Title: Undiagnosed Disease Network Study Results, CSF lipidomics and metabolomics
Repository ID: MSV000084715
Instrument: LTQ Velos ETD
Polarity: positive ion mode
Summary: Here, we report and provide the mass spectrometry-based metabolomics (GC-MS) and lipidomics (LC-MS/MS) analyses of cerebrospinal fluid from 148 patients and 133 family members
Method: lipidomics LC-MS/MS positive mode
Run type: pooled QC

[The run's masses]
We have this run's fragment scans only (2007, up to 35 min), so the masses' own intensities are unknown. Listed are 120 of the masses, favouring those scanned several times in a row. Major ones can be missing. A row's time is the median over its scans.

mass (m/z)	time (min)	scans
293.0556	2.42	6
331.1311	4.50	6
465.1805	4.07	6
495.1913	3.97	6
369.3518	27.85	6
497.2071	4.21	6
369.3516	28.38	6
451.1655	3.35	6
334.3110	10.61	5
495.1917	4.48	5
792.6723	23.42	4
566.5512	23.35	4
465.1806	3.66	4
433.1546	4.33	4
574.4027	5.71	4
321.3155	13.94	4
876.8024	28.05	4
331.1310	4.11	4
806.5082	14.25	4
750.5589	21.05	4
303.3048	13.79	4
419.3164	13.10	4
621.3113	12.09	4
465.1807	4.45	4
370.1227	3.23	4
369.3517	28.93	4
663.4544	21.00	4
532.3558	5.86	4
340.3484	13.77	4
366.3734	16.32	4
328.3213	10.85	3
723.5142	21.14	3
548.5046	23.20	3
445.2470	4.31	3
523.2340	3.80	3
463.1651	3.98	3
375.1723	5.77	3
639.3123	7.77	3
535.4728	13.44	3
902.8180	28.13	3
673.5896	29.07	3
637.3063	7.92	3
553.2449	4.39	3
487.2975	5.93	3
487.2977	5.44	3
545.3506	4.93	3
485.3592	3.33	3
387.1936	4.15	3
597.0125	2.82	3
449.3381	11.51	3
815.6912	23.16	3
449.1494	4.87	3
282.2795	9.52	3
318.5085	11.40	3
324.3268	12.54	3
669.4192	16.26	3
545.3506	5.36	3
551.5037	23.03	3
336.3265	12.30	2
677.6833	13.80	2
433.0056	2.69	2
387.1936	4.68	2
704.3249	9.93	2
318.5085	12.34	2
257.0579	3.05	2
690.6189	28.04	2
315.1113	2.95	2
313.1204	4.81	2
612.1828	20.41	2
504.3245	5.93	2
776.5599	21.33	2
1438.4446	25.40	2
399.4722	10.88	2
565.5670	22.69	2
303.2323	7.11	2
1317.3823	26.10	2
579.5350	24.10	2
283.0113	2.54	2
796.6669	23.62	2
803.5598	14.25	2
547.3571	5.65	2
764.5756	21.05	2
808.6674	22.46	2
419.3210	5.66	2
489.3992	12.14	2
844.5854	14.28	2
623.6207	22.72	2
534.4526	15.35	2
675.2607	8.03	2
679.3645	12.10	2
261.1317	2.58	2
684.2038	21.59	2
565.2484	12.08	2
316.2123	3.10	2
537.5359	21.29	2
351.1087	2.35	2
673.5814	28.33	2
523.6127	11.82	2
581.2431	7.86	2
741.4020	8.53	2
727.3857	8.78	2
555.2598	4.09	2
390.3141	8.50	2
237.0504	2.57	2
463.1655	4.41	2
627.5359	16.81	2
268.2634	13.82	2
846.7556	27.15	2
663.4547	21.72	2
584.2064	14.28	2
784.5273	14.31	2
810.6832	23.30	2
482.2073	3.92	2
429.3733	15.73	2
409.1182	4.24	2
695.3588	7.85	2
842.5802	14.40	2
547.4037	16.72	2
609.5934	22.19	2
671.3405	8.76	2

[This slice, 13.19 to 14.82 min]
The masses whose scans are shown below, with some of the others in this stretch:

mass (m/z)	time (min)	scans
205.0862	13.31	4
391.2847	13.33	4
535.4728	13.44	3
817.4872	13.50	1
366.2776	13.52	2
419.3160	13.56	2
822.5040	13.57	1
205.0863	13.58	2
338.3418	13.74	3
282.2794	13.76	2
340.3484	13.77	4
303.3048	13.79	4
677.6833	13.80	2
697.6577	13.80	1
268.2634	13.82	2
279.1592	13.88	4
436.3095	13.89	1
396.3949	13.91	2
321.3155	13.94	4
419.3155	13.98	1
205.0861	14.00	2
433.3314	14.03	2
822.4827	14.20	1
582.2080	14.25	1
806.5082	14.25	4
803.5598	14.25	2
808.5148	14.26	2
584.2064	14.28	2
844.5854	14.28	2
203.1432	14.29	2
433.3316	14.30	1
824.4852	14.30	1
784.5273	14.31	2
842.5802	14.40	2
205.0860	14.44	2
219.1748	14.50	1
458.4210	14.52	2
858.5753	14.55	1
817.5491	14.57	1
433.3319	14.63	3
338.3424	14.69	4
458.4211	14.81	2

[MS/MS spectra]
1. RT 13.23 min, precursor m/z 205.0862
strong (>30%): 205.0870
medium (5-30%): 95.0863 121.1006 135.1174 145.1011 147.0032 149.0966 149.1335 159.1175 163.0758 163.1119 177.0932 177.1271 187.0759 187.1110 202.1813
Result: Tentative composition C12H13O3+. A better scan would help confirm this.

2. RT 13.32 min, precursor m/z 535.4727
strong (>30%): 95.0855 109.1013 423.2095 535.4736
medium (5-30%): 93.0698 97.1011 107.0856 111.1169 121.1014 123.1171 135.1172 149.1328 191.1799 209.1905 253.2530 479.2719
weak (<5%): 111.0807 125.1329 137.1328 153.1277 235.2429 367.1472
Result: Composition C34H63O4+; not identified further. Likely class: Glycerolipids.
Fragment ions: 535.4736: C34H63O4+ (precursor); 253.2530: C17H33O+; 235.2429: C17H31+; 209.1905: C14H25O+; 191.1799: C14H23+; 153.1277: C10H17O+; 149.1328: C11H17+; 137.1328: C10H17+; 135.1172: C10H15+; 125.1329: C9H17+; 123.1171: C9H15+; 121.1014: C9H13+; 111.1169: C8H15+; 111.0807: C7H11O+; 109.1013: C8H13+; 107.0856: C8H11+; 97.1011: C7H13+; 95.0855: C7H11+; 93.0698: C7H9+

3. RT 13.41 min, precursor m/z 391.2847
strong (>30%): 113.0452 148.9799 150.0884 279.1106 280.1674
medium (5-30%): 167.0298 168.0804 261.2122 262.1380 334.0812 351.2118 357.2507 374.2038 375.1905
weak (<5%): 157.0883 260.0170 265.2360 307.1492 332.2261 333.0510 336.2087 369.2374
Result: C24H39O4+; most likely C24H38O4 as [M+H]+. No structure assigned. Some main peaks are unassigned, so the spectrum may be mixed.

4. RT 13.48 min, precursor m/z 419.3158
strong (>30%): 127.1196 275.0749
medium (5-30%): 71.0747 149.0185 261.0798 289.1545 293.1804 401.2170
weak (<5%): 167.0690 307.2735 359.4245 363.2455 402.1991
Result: Composition C26H43O4+; not identified further. A better scan would help confirm this. Some main peaks are unassigned, so the spectrum may be mixed.

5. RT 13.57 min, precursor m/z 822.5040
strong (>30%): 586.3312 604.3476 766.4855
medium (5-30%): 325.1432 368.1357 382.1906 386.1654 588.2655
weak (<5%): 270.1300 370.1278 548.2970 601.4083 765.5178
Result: C48H69N3NaO7+; most likely C48H69N3O7 as [M+Na]+. No structure assigned. A better scan would help confirm this.
Possible structures for C48H69N3O7 [M+Na]+ (probability): CC(C)(C)c1cc(Cn2c(=O)n(Cc3cc(C(C)(C)C)c(O)c(C(C)(C)C)c3)c(=O)n(Cc3cc(C(C)(C)C)c(O)c(C(C)(C)CO)c3)c2=O)cc(C(C)(C)C)c1O (in silico) (5%); CC(C)(C)c1cc(Cn2c(=O)n(Cc3cc(C(C)(C)C)c(O)c(C(C)(C)C)c3)c(=O)n(C(O)c3cc(C(C)(C)C)c(O)c(C(C)(C)C)c3)c2=O)cc(C(C)(C)C)c1O (in silico) (3%); CC(C)(C)c1cc(Cn2c(=O)n(Cc3cc(C(C)(C)C)c(O)c(C(C)(C)C)c3)c(=O)n(Cc3cc(C(C)(C)C)c(O)c(C(C)(C)C)c3O)c2=O)cc(C(C)(C)C)c1O (in silico) (3%); none of these (89%)
Fragment ions: 604.3476: C34H49N2NaO6+•; 586.3312: C38H45NNaO3+; 386.1654: C27H20N3+; 382.1906: C23H25N3NaO+; 368.1357: C18H21N2NaO5+•; 325.1432: C20H21O4+

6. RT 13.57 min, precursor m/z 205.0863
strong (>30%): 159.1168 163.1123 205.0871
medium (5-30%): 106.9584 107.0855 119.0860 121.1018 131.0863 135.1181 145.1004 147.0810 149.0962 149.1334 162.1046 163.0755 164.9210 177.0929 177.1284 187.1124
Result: Composition C12H13O3+; not identified further. A better scan would help confirm this.

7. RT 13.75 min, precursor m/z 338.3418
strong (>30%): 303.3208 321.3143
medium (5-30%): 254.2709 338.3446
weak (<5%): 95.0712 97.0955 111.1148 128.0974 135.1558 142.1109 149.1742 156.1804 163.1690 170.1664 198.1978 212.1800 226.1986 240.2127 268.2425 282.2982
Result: Tentative composition C22H44NO+.

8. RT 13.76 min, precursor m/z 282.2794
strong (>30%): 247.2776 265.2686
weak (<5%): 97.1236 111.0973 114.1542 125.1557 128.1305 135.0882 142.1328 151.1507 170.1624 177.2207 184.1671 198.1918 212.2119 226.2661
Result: Composition C18H36NO+; not identified further. A better scan would help confirm this. Some main peaks are unassigned, so the spectrum may be mixed.

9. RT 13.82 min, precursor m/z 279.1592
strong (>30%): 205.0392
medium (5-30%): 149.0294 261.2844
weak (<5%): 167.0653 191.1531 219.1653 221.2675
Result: Composition C16H23O4+; not identified further. A better scan would help confirm this. Some main peaks are unassigned, so the spectrum may be mixed.

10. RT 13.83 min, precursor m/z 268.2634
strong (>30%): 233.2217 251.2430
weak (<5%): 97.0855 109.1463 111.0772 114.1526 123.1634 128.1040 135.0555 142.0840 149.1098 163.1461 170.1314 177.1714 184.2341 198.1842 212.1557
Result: Tentative composition C17H34NO+. Some main peaks are unassigned, so the spectrum may be mixed.

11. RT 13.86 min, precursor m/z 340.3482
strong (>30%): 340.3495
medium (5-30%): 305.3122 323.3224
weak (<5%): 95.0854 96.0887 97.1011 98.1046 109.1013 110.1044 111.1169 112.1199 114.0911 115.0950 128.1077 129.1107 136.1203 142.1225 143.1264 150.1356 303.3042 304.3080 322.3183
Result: Neutral losses: NH3 to 323.3224, H2O + NH3 to 305.3122. By mass alone: 128.1077 C7H14NO+, 114.0911 C6H12NO+, 111.1169 C8H15+, 109.1013 C8H13+, 97.1011 C7H13+, 95.0854 C7H11+. No formula scored well. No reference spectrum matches.

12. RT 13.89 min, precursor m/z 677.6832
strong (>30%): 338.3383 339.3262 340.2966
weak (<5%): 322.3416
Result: Tentative composition C44H87N2O2+. What was isolated is the M+2 isotope of that ion.

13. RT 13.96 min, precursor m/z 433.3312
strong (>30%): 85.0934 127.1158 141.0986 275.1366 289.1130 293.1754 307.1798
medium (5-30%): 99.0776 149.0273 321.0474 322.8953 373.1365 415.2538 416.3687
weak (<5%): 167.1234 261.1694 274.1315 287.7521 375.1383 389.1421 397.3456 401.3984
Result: Tentative composition C27H45O4+. Some main peaks are unassigned, so the spectrum may be mixed.

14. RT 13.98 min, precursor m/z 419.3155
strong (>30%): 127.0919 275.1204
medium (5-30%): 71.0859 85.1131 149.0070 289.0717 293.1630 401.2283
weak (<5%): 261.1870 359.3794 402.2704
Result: Tentative composition C26H43O4+. A better scan would help confirm this. Some main peaks are unassigned, so the spectrum may be mixed.

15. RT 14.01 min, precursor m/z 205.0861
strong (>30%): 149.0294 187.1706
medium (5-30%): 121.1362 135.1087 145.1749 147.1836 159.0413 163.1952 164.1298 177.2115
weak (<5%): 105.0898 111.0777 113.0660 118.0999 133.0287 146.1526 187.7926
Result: Tentative composition C12H13O3+. A better scan would help confirm this. Some main peaks are unassigned, so the spectrum may be mixed.

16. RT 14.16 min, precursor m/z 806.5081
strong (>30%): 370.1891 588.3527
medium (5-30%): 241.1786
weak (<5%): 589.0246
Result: C48H69N3NaO6+; most likely C48H69N3O6 as [M+Na]+. No structure assigned. Likely class: Benzene and substituted derivatives. A better scan would help confirm this.
Fragment ions: 588.3527: C34H49N2NaO5+•; 370.1891: C22H25N3NaO+; 241.1786: C12H26NaO3+

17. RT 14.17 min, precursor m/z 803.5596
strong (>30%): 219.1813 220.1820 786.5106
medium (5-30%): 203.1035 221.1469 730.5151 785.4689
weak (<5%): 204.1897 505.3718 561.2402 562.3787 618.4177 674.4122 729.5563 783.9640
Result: Tentative composition C48H73N4O6+. What was isolated is the M+2 isotope of that ion.

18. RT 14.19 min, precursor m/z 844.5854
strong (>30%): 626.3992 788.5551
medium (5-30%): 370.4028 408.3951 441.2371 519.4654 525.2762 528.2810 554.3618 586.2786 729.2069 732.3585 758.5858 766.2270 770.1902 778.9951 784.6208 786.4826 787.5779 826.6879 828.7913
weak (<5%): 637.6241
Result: Tentative composition C49H83NO8P+.

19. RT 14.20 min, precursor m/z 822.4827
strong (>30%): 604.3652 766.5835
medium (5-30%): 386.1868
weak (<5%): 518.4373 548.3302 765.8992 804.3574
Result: Elutes with scan 16, and the two masses fit one molecule, C48H69N3O6, as [M+Na]+ there and [M+K]+ here. Tentatively Irganox 3114, CC(C)(C)c1cc(Cn2c(=O)n(Cc3cc(C(C)(C)C)c(O)c(C(C)(C)C)c3)c(=O)n(Cc3cc(C(C)(C)C)c(O)c(C(C)(C)C)c3)c2=O)cc(C(C)(C)C)c1O (C48H69N3O6, [M+K]+). This ion alone may not settle the call.
Fragment ions: 604.3652: C37H50NO6+; 386.1868: C24H24N3O2+

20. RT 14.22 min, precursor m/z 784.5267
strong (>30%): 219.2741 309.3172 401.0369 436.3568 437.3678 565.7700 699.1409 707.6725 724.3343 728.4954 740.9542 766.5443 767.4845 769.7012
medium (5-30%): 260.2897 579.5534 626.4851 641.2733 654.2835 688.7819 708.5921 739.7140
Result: Elutes with scan 16, and together they fit one molecule, C48H69N3O6, as [M+Na]+ there and [M+H]+ here. So this ion is probably C48H70N3O6+.

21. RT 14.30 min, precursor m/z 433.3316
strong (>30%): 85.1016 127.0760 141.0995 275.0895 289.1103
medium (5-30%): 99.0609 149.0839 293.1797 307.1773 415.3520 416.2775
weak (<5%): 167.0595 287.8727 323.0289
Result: Tentative composition C27H45O4+. A better scan would help confirm this. Some main peaks are unassigned, so the spectrum may be mixed.

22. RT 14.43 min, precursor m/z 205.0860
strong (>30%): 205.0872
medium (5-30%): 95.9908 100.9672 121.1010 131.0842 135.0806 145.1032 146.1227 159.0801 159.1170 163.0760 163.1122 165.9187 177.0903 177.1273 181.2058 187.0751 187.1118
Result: Tentative composition C12H13O3+. A better scan would help confirm this.

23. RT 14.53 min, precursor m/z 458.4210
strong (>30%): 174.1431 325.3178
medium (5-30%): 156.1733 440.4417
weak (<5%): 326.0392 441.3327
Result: Tentative composition C27H56NO4+. A better scan would help confirm this.

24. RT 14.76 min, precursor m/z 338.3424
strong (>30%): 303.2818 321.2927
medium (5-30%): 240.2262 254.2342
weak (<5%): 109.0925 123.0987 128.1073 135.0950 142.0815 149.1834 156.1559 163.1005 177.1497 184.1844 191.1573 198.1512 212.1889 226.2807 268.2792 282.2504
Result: Composition C22H44NO+; not identified further. A better scan would help confirm this. Some main peaks are unassigned, so the spectrum may be mixed.

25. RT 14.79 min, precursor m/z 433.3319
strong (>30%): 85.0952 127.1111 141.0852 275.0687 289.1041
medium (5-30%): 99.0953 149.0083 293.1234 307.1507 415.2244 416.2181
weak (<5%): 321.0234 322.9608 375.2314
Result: Tentative composition C27H45O4+. A better scan would help confirm this. Some main peaks are unassigned, so the spectrum may be mixed.

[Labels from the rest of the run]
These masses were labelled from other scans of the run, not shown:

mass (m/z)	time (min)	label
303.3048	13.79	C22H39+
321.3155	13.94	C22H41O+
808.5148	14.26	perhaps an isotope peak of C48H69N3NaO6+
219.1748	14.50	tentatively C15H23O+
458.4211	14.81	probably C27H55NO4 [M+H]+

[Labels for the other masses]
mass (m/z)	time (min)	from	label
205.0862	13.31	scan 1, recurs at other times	tentatively C12H13O3+ (perhaps background, or a peak's tail)
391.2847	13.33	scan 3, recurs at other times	probably C24H38O4 [M+H]+ (the spectrum may be mixed) (perhaps background, or a peak's tail)
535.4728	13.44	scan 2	C34H63O4+
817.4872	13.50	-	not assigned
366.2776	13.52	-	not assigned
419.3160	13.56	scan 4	probably C26H43O4+ (the spectrum may be mixed)
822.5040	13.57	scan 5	probably C48H69N3O7 [M+Na]+
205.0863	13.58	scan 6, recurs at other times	probably C12H13O3+ (perhaps background, or a peak's tail)
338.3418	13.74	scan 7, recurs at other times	tentatively C22H44NO+ (perhaps background, or a peak's tail)
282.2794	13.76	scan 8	probably C18H36NO+ (the spectrum may be mixed)
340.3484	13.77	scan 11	not assigned
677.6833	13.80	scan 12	perhaps an isotope peak of C44H87N2O2+
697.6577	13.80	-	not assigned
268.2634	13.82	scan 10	tentatively C17H34NO+ (the spectrum may be mixed)
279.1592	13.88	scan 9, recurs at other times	probably C16H23O4+ (the spectrum may be mixed) (perhaps background, or a peak's tail)
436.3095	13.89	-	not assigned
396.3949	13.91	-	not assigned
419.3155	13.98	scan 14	tentatively C26H43O4+ (the spectrum may be mixed)
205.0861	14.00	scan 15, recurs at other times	tentatively C12H13O3+ (the spectrum may be mixed) (perhaps background, or a peak's tail)
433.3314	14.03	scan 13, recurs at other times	tentatively C27H45O4+ (the spectrum may be mixed) (perhaps background, or a peak's tail)
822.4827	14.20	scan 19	tentatively Irganox 3114, C48H69N3O6 [M+K]+, usually a lab contaminant
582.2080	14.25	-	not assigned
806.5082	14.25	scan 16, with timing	probably [M+Na]+ of the molecule that gives 822.4827 (tentatively Irganox 3114), usually a lab contaminant
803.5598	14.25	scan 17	perhaps an isotope peak of C48H73N4O6+
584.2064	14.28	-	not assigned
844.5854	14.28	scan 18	tentatively C49H83NO8P+
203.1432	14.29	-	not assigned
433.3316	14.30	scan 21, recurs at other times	tentatively C27H45O4+ (the spectrum may be mixed) (perhaps background, or a peak's tail)
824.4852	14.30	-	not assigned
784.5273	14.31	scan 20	tentatively C48H70N3O6+
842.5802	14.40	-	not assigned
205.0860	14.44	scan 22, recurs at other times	tentatively C12H13O3+ (perhaps background, or a peak's tail)
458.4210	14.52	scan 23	tentatively C27H56NO4+
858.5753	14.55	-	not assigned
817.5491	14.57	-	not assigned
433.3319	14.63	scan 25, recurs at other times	tentatively C27H45O4+ (the spectrum may be mixed) (perhaps background, or a peak's tail)
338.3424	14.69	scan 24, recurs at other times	probably C22H44NO+ (the spectrum may be mixed) (perhaps background, or a peak's tail)

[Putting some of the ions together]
- At 14.20 min, 2 masses probably come from one molecule, tentatively Irganox 3114 (C48H69N3O6), usually a lab contaminant: 822.4827 [M+K]+ and 806.5082 [M+Na]+.